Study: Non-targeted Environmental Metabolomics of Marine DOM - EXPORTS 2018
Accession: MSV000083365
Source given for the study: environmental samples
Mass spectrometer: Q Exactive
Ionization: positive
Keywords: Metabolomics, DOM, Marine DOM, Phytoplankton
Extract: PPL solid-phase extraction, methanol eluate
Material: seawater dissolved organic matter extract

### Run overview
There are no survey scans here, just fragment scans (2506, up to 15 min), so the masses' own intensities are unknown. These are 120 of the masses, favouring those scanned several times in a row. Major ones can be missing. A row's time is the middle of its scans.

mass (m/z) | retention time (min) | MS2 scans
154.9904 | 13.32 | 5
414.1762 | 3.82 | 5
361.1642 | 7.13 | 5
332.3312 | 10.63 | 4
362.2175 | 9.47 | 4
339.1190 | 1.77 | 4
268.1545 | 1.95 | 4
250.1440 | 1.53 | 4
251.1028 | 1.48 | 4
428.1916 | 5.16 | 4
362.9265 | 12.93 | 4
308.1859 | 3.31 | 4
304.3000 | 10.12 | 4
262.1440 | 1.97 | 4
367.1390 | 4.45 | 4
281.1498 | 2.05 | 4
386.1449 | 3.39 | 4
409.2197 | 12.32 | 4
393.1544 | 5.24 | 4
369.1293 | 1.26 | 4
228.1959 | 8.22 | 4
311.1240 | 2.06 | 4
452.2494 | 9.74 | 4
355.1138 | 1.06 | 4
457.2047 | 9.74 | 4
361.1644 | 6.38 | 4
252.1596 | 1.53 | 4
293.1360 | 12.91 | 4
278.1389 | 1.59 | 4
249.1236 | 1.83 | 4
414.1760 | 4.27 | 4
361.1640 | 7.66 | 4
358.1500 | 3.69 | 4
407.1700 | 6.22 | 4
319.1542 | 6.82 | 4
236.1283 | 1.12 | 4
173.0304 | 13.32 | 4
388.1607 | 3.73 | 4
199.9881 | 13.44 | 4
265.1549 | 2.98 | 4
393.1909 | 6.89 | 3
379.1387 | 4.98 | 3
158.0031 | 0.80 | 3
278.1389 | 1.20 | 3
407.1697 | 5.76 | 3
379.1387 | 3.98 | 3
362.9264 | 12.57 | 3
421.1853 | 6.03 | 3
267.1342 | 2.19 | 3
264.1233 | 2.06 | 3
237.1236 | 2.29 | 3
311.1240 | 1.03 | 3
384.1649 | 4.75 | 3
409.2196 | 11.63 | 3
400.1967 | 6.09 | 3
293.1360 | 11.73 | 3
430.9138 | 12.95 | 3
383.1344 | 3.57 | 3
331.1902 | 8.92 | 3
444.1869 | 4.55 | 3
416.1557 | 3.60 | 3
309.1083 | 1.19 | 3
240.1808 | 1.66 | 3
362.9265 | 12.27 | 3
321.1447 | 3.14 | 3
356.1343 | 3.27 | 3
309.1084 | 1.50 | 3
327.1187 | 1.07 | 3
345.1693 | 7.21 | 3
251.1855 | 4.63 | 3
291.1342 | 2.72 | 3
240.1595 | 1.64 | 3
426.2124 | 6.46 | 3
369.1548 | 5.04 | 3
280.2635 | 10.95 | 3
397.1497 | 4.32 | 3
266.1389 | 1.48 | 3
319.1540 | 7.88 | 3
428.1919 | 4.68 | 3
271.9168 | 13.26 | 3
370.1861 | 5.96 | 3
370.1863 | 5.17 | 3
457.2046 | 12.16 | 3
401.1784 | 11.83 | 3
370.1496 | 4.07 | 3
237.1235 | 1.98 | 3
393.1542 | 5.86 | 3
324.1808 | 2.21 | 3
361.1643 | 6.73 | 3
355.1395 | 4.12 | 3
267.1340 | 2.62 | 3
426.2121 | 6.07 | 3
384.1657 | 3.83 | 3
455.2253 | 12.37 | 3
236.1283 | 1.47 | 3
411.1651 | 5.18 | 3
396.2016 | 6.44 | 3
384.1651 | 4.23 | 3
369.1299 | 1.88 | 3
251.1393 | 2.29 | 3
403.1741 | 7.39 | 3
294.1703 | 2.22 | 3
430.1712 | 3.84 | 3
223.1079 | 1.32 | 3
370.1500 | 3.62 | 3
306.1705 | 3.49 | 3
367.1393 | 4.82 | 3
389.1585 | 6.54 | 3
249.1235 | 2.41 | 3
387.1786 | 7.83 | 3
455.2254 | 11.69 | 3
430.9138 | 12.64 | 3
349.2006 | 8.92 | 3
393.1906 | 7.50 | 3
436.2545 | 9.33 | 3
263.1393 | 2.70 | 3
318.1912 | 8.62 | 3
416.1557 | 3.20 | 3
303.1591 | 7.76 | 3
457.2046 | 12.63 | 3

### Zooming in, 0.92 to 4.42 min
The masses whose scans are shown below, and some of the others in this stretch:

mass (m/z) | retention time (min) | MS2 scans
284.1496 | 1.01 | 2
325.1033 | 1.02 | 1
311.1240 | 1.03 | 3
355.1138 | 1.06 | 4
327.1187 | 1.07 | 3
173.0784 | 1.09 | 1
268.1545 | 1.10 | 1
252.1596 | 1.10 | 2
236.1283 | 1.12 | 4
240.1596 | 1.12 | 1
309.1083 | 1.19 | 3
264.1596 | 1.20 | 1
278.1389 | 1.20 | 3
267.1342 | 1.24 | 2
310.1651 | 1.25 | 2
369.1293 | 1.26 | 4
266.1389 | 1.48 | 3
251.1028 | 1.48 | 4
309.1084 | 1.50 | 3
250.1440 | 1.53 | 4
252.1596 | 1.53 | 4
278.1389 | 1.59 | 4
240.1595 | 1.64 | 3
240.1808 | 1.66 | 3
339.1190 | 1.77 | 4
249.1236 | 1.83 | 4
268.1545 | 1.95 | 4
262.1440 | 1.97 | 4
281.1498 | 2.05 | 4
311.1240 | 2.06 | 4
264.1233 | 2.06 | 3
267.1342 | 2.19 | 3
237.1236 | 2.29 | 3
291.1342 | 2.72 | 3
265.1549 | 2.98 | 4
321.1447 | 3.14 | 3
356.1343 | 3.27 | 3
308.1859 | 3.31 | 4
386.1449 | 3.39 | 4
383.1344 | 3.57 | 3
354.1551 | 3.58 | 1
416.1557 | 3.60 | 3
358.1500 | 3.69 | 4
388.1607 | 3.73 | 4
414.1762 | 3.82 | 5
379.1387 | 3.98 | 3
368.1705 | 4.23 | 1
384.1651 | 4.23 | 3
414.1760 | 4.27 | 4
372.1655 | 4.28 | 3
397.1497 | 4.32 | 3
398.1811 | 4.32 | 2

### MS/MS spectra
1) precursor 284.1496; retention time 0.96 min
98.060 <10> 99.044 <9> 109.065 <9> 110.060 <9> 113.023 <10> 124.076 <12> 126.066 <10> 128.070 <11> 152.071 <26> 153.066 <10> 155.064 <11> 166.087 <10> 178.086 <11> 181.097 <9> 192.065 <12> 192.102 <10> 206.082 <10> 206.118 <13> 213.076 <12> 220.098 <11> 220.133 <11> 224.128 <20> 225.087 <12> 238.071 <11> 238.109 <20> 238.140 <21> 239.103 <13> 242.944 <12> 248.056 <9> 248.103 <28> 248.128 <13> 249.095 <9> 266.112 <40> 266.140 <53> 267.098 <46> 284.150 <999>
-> Ion formula probably C14H22NO5+. This ion alone may not settle the call.
Assigned peaks: 98.060 = C5H8NO+ | 99.044 = C5H7O2+ | 109.065 = C7H9O+ | 110.060 = C6H8NO+ | 113.023 = C5H5O3+ | 124.076 = C7H10NO+ | 128.070 = C6H10NO2+ | 152.071 = C8H10NO2+ | 166.087 = C9H12NO2+ | 178.086 = C10H12NO2+ | 192.102 = C11H14NO2+ | 206.082 = C11H12NO3+ | 206.118 = C12H16NO2+ | 213.076 = C10H13O5+ | 220.133 = C13H18NO2+ | 224.128 = C12H18NO3+ | 248.128 = C14H18NO3+ | 266.140 = C14H20NO4+ | 284.150 = C14H22NO5+ (precursor)

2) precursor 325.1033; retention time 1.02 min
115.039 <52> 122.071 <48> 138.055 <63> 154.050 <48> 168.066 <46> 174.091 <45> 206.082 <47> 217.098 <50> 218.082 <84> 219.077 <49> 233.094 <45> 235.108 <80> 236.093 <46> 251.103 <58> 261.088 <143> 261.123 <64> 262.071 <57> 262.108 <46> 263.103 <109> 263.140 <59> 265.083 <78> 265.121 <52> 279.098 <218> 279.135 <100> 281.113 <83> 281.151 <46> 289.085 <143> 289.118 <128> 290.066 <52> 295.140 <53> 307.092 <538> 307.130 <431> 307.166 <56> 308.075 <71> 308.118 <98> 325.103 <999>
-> C14H17N2O7+; most likely C14H16N2O7 as [M+H]+. No structure assigned.
Assigned peaks: 115.039 = C5H7O3+ | 138.055 = C7H8NO2+ | 154.050 = C7H8NO3+ | 168.066 = C8H10NO3+ | 174.091 = C11H12NO+ | 217.098 = C12H13N2O2+ | 218.082 = C12H12NO3+ | 219.077 = C11H11N2O3+ | 235.108 = C12H15N2O3+ | 236.093 = C12H14NO4+ | 251.103 = C12H15N2O4+ | 262.071 = C13H12NO5+ | 263.103 = C13H15N2O4+ | 265.083 = C12H13N2O5+ | 279.098 = C13H15N2O5+ | 281.113 = C13H17N2O5+ | 290.066 = C14H12NO6+ | 307.092 = C14H15N2O6+ | 325.103 = C14H17N2O7+ (precursor)

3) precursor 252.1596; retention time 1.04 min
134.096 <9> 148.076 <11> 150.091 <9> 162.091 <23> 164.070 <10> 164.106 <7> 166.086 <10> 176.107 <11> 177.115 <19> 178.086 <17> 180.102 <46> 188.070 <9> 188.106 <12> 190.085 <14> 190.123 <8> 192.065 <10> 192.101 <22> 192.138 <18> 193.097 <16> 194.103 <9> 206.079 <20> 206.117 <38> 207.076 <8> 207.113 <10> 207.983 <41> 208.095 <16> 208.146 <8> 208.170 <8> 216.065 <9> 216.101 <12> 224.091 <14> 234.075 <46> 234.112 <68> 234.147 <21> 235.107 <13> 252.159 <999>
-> Ion formula probably C14H22NO3+. A better scan would help confirm this.

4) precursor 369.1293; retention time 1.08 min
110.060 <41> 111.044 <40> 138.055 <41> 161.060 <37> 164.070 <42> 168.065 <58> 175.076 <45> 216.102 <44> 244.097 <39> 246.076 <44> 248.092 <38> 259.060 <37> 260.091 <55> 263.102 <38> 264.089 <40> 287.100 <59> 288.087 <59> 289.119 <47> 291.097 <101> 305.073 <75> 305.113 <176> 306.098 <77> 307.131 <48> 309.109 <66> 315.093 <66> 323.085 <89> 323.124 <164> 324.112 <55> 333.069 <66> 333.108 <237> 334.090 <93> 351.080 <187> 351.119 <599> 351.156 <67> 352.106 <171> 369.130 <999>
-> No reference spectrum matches. No formula scored well. Losses from the precursor: H2O to 351.119, 2 H2O to 333.108, CH2O2 to 323.124, CH2O2 + H2O to 305.113. Small ions: 168.065 C8H10NO3+, 138.055 C7H8NO2+, 111.044 C6H7O2+, 110.060 C6H8NO+.

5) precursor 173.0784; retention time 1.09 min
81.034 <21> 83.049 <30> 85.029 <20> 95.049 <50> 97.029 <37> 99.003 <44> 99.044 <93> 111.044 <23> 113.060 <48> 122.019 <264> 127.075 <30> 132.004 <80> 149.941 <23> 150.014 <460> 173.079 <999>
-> Ion formula probably C6H14NaO4+.

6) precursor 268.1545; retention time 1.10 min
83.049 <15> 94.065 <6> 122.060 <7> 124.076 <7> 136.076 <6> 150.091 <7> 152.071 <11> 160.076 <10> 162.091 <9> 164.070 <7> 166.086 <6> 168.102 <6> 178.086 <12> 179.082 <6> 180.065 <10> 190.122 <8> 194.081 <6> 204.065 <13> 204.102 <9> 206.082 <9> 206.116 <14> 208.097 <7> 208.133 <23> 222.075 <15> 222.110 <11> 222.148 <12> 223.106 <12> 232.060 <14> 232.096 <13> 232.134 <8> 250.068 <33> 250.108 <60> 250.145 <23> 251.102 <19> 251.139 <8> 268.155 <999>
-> Ion formula probably C14H22NO4+. A better scan would help confirm this.

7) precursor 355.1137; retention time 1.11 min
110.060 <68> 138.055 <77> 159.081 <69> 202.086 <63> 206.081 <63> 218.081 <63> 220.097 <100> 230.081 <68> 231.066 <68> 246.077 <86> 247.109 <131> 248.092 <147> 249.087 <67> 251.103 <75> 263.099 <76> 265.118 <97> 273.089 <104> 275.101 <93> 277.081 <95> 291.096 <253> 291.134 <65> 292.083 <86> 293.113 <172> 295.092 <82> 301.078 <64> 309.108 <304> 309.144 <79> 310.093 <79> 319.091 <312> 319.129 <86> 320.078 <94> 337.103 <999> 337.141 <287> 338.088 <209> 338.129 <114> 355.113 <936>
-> C15H19N2O8+; most likely C15H18N2O8 as [M+H]+. No structure assigned.
Assigned peaks: 110.060 = C6H8NO+ | 138.055 = C7H8NO2+ | 159.081 = C11H11O+ | 202.086 = C12H12NO2+ | 206.081 = C11H12NO3+ | 218.081 = C12H12NO3+ | 220.097 = C12H14NO3+ | 230.081 = C13H12NO3+ | 231.066 = C13H11O4+ | 246.077 = C13H12NO4+ | 248.092 = C13H14NO4+ | 249.087 = C12H13N2O4+ | 251.103 = C12H15N2O4+ | 265.118 = C13H17N2O4+ | 277.081 = C13H13N2O5+ | 292.083 = C14H14NO6+ | 293.113 = C14H17N2O5+ | 295.092 = C13H15N2O6+ | 309.108 = C14H17N2O6+ | 310.093 = C14H16NO7+ | 337.103 = C15H17N2O7+ | 355.113 = C15H19N2O8+ (precursor)

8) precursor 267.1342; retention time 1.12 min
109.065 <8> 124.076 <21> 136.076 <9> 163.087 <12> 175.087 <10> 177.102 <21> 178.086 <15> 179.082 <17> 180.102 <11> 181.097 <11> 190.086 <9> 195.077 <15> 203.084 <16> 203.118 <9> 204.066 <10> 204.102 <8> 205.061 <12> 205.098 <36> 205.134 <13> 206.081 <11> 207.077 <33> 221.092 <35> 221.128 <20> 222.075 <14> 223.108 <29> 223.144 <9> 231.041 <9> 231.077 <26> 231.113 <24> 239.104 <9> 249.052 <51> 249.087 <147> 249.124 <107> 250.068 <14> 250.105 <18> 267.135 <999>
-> Ion formula probably C13H19N2O4+.
Assigned peaks: 109.065 = C7H9O+ | 124.076 = C7H10NO+ | 136.076 = C8H10NO+ | 163.087 = C9H11N2O+ | 175.087 = C10H11N2O+ | 177.102 = C10H13N2O+ | 178.086 = C10H12NO2+ | 179.082 = C9H11N2O2+ | 180.102 = C10H14NO2+ | 181.097 = C9H13N2O2+ | 190.086 = C11H12NO2+ | 195.077 = C9H11N2O3+ | 203.118 = C12H15N2O+ | 204.066 = C11H10NO3+ | 204.102 = C12H14NO2+ | 205.061 = C10H9N2O3+ | 205.098 = C11H13N2O2+ | 205.134 = C12H17N2O+ | 206.081 = C11H12NO3+ | 207.077 = C10H11N2O3+ | 221.092 = C11H13N2O3+ | 221.128 = C12H17N2O2+ | 223.108 = C11H15N2O3+ | 223.144 = C12H19N2O2+ | 231.113 = C13H15N2O2+ | 249.124 = C13H17N2O3+ | 267.135 = C13H19N2O4+ (precursor)

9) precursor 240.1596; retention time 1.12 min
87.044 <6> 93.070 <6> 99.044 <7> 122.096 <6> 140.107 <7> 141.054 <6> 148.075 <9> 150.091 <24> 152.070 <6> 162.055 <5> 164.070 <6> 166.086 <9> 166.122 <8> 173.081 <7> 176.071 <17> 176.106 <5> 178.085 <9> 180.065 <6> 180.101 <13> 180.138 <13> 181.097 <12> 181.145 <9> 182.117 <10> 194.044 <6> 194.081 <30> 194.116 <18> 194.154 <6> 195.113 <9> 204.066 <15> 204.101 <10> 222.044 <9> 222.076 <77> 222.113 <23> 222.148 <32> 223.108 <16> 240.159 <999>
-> Ion formula probably C13H22NO3+. A better scan would help confirm this.

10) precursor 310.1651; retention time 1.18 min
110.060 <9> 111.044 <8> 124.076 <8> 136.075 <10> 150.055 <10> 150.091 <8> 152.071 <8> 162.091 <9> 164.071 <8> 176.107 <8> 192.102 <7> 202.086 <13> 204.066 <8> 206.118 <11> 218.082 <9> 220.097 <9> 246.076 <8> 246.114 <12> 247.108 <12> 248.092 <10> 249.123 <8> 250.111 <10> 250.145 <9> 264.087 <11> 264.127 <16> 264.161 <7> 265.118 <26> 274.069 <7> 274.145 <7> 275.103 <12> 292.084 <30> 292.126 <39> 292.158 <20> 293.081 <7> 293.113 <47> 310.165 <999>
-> Ion formula probably C16H24NO5+.

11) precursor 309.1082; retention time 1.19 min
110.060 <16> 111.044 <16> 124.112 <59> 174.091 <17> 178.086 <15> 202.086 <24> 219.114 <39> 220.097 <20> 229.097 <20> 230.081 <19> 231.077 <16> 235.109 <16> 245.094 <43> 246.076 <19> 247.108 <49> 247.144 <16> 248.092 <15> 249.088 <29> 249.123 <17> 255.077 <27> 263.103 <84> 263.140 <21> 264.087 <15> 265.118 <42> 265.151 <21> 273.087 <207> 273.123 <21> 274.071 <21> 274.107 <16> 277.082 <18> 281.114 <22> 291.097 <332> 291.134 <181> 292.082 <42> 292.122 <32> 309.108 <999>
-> C14H17N2O6+; most likely C14H16N2O6 as [M+H]+. No structure assigned.
Assigned peaks: 110.060 = C6H8NO+ | 111.044 = C6H7O2+ | 124.112 = C8H14N+ | 174.091 = C11H12NO+ | 178.086 = C10H12NO2+ | 202.086 = C12H12NO2+ | 219.114 = C12H15N2O2+ | 220.097 = C12H14NO3+ | 229.097 = C13H13N2O2+ | 230.081 = C13H12NO3+ | 231.077 = C12H11N2O3+ | 246.076 = C13H12NO4+ | 247.108 = C13H15N2O3+ | 248.092 = C13H14NO4+ | 249.088 = C12H13N2O4+ | 255.077 = C14H11N2O3+ | 263.103 = C13H15N2O4+ | 264.087 = C13H14NO5+ | 265.118 = C13H17N2O4+ | 273.087 = C14H13N2O4+ | 274.071 = C14H12NO5+ | 277.082 = C13H13N2O5+ | 281.114 = C13H17N2O5+ | 291.097 = C14H15N2O5+ | 292.082 = C14H14NO6+ | 309.108 = C14H17N2O6+ (precursor)

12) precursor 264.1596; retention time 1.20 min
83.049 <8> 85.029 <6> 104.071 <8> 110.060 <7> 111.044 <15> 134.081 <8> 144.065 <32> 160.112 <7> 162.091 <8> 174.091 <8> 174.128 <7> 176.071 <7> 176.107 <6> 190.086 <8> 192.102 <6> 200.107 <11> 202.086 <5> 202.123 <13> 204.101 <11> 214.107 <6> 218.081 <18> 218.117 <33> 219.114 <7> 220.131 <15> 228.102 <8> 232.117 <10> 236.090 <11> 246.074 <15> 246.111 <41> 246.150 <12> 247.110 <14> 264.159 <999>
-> Ion formula C15H22NO3+; adduct and structure open.
Assigned peaks: 83.049 = C5H7O+ | 85.029 = C4H5O2+ | 104.071 = C4H10NO2+ | 110.060 = C6H8NO+ | 111.044 = C6H7O2+ | 134.081 = C5H12NO3+ | 144.065 = C6H10NO3+ | 160.112 = C11H14N+ | 162.091 = C10H12NO+ | 174.091 = C11H12NO+ | 174.128 = C12H16N+ | 176.071 = C10H10NO2+ | 176.107 = C11H14NO+ | 190.086 = C11H12NO2+ | 192.102 = C11H14NO2+ | 200.107 = C13H14NO+ | 202.086 = C12H12NO2+ | 202.123 = C13H16NO+ | 204.101 = C12H14NO2+ | 218.117 = C13H16NO2+ | 264.159 = C15H22NO3+ (precursor)

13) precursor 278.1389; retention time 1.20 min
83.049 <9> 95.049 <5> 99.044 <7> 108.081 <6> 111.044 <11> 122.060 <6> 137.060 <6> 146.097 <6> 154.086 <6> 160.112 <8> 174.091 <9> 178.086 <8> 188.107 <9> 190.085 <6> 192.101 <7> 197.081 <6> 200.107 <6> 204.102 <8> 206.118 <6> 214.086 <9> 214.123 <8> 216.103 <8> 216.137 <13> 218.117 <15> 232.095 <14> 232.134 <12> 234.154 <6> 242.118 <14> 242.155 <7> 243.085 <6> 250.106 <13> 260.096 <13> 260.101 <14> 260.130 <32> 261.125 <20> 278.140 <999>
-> Ion formula probably C15H20NO4+.
Assigned peaks: 83.049 = C5H7O+ | 95.049 = C6H7O+ | 99.044 = C5H7O2+ | 108.081 = C7H10N+ | 111.044 = C6H7O2+ | 122.060 = C7H8NO+ | 137.060 = C8H9O2+ | 146.097 = C10H12N+ | 154.086 = C8H12NO2+ | 160.112 = C11H14N+ | 174.091 = C11H12NO+ | 178.086 = C10H12NO2+ | 188.107 = C12H14NO+ | 190.085 = C11H12NO2+ | 192.101 = C11H14NO2+ | 197.081 = C10H13O4+ | 200.107 = C13H14NO+ | 204.102 = C12H14NO2+ | 206.118 = C12H16NO2+ | 214.086 = C13H12NO2+ | 214.123 = C14H16NO+ | 216.103 = C13H14NO2+ | 218.117 = C13H16NO2+ | 232.134 = C14H18NO2+ | 242.118 = C15H16NO2+ | 278.140 = C15H20NO4+ (precursor)

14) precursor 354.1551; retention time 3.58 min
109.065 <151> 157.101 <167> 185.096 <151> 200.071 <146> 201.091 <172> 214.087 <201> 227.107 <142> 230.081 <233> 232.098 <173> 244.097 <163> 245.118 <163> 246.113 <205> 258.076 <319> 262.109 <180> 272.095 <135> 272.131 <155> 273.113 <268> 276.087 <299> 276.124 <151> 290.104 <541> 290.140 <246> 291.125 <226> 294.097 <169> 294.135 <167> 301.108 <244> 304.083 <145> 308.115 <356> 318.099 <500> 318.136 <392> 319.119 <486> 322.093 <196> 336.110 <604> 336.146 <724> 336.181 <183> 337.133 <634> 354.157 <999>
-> Ion formula probably C17H24NO7+.

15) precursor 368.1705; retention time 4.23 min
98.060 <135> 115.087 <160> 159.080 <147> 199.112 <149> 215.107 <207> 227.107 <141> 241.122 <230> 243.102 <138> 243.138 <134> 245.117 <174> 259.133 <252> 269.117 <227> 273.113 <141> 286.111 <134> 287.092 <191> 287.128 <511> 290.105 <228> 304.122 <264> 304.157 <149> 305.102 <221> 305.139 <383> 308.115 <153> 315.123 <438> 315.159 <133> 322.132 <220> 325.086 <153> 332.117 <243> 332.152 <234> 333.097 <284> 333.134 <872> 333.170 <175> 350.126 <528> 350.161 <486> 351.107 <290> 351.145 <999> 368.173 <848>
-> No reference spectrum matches. No formula scored well. Losses from the precursor: H2O to 350.161, H2O + NH3 to 333.134. Small ions: 115.087 C5H11N2O+, 98.060 C5H8NO+.

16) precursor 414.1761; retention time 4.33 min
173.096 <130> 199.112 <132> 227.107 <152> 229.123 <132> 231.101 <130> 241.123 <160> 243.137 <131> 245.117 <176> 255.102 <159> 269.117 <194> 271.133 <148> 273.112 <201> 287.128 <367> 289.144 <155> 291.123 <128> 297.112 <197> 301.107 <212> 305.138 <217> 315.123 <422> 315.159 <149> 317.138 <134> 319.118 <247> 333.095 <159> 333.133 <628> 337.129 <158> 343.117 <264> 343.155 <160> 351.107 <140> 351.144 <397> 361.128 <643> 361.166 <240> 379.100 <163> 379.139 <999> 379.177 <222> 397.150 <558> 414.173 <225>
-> C19H28NO9+; most likely C19H24O9 as [M+NH4]+. No structure assigned.
Assigned peaks: 173.096 = C12H13O+ | 199.112 = C14H15O+ | 227.107 = C15H15O2+ | 229.123 = C15H17O2+ | 231.101 = C14H15O3+ | 241.123 = C16H17O2+ | 243.137 = C16H19O2+ | 245.117 = C15H17O3+ | 255.102 = C16H15O3+ | 269.117 = C17H17O3+ | 271.133 = C17H19O3+ | 273.112 = C16H17O4+ | 287.128 = C17H19O4+ | 289.144 = C17H21O4+ | 291.123 = C16H19O5+ | 297.112 = C18H17O4+ | 301.107 = C17H17O5+ | 305.138 = C17H21O5+ | 315.123 = C18H19O5+ | 317.138 = C18H21O5+ | 319.118 = C17H19O6+ | 333.133 = C18H21O6+ | 337.129 = C17H21O7+ | 343.117 = C19H19O6+ | 351.107 = C17H19O8+ | 351.144 = C18H23O7+ | 361.128 = C19H21O7+ | 379.139 = C19H23O8+ | 397.150 = C19H25O9+ | 414.173 = C19H28NO9+ (precursor)

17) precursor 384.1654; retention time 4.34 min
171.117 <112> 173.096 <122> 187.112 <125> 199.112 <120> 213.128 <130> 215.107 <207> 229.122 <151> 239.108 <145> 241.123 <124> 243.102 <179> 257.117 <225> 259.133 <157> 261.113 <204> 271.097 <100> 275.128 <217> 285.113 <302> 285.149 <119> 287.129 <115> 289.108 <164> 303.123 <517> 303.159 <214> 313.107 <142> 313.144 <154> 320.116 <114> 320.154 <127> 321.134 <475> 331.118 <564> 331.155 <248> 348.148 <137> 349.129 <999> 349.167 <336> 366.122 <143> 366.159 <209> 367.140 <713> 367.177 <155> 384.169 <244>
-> C18H26NO8+; most likely C18H22O8 as [M+NH4]+. No structure assigned.
Assigned peaks: 171.117 = C13H15+ | 173.096 = C12H13O+ | 187.112 = C13H15O+ | 199.112 = C14H15O+ | 213.128 = C15H17O+ | 215.107 = C14H15O2+ | 229.122 = C15H17O2+ | 241.123 = C16H17O2+ | 243.102 = C15H15O3+ | 257.117 = C16H17O3+ | 259.133 = C16H19O3+ | 261.113 = C15H17O4+ | 271.097 = C16H15O4+ | 275.128 = C16H19O4+ | 285.113 = C17H17O4+ | 287.129 = C17H19O4+ | 289.108 = C16H17O5+ | 303.123 = C17H19O5+ | 313.107 = C18H17O5+ | 321.134 = C17H21O6+ | 331.118 = C18H19O6+ | 349.129 = C18H21O7+ | 384.169 = C18H26NO8+ (precursor)

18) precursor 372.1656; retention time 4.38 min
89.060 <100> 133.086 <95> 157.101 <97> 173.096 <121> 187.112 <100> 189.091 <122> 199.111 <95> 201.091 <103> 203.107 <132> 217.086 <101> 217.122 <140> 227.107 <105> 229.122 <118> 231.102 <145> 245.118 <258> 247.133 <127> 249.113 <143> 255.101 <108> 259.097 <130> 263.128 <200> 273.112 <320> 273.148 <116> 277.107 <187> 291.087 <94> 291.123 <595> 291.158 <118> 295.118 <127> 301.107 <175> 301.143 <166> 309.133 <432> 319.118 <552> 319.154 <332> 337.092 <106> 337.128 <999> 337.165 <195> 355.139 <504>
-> C17H26NO8+; most likely C17H22O8 as [M+NH4]+. No structure assigned.
Assigned peaks: 89.060 = C4H9O2+ | 133.086 = C6H13O3+ | 157.101 = C12H13+ | 173.096 = C12H13O+ | 187.112 = C13H15O+ | 189.091 = C12H13O2+ | 199.111 = C14H15O+ | 201.091 = C13H13O2+ | 203.107 = C13H15O2+ | 217.122 = C14H17O2+ | 227.107 = C15H15O2+ | 229.122 = C15H17O2+ | 231.102 = C14H15O3+ | 245.118 = C15H17O3+ | 247.133 = C15H19O3+ | 249.113 = C14H17O4+ | 255.101 = C16H15O3+ | 259.097 = C15H15O4+ | 263.128 = C15H19O4+ | 273.112 = C16H17O4+ | 277.107 = C15H17O5+ | 291.087 = C15H15O6+ | 291.123 = C16H19O5+ | 295.118 = C15H19O6+ | 301.107 = C17H17O5+ | 309.133 = C16H21O6+ | 319.118 = C17H19O6+ | 337.128 = C17H21O7+ | 355.139 = C17H23O8+

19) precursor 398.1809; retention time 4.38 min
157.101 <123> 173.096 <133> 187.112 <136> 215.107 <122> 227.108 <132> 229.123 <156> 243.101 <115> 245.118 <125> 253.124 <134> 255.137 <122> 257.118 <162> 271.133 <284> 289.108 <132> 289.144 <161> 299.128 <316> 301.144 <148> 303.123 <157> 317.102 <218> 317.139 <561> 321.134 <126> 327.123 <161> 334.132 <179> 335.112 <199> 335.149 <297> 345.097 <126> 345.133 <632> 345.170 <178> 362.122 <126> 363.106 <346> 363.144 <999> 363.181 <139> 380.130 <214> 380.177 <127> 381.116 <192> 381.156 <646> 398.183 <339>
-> C19H28NO8+; most likely C19H24O8 as [M+NH4]+. No structure assigned.
Assigned peaks: 157.101 = C12H13+ | 173.096 = C12H13O+ | 187.112 = C13H15O+ | 215.107 = C14H15O2+ | 229.123 = C15H17O2+ | 245.118 = C15H17O3+ | 257.118 = C16H17O3+ | 271.133 = C17H19O3+ | 289.108 = C16H17O5+ | 289.144 = C17H21O4+ | 299.128 = C18H19O4+ | 301.144 = C18H21O4+ | 303.123 = C17H19O5+ | 317.102 = C17H17O6+ | 317.139 = C18H21O5+ | 321.134 = C17H21O6+ | 327.123 = C19H19O5+ | 335.112 = C17H19O7+ | 335.149 = C18H23O6+ | 345.133 = C19H21O6+ | 363.144 = C19H23O7+ | 398.183 = C19H28NO8+ (precursor)

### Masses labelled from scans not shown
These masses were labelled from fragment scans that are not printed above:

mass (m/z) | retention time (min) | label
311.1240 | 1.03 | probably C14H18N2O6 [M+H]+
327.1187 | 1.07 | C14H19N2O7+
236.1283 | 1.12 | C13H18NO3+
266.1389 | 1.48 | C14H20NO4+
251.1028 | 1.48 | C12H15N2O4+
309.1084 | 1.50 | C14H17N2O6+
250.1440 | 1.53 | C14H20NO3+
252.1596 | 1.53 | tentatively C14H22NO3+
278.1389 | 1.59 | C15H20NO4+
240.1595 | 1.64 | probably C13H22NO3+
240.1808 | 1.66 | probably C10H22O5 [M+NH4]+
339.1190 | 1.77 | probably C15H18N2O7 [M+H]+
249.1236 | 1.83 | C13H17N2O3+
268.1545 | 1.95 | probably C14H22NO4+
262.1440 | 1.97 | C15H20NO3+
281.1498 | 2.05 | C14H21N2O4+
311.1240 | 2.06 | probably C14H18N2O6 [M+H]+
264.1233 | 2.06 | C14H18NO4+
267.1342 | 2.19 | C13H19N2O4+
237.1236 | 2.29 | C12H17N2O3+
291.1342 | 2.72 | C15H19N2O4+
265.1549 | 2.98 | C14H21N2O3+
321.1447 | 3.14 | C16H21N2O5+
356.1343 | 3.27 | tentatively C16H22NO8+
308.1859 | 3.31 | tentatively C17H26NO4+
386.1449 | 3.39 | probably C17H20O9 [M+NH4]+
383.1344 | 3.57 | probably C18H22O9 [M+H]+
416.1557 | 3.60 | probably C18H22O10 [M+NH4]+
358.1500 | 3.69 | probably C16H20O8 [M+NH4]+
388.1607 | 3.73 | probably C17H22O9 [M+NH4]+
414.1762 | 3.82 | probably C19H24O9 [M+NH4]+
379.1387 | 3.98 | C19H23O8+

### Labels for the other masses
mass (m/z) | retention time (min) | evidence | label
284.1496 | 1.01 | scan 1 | tentatively C14H22NO5+
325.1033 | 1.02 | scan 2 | probably C14H16N2O7 [M+H]+
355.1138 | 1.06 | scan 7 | probably C15H18N2O8 [M+H]+
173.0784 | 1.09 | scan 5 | tentatively C6H14NaO4+
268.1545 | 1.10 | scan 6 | tentatively C14H22NO4+
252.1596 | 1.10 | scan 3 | tentatively C14H22NO3+
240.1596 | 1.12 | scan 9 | tentatively C13H22NO3+
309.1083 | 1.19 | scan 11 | probably C14H16N2O6 [M+H]+
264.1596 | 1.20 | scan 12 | C15H22NO3+
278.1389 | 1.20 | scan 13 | tentatively C15H20NO4+
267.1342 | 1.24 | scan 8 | tentatively C13H19N2O4+
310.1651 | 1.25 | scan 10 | tentatively C16H24NO5+
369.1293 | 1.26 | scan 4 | unassigned
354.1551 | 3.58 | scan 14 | tentatively C17H24NO7+
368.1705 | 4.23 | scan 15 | unassigned
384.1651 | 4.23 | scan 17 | probably C18H22O8 [M+NH4]+
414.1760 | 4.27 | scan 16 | probably C19H24O9 [M+NH4]+
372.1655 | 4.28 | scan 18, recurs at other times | probably C17H22O8 [M+NH4]+ (perhaps background, or a peak's tail)
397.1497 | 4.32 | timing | probably [M+H]+ of the molecule that gives 414.1760 (C19H24O9)
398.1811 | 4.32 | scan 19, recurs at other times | probably C19H24O8 [M+NH4]+ (perhaps background, or a peak's tail)

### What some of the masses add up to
- At 4.27 min, 2 masses probably come from one molecule, C19H24O9: 414.1760 [M+NH4]+ and 397.1497 [M+H]+.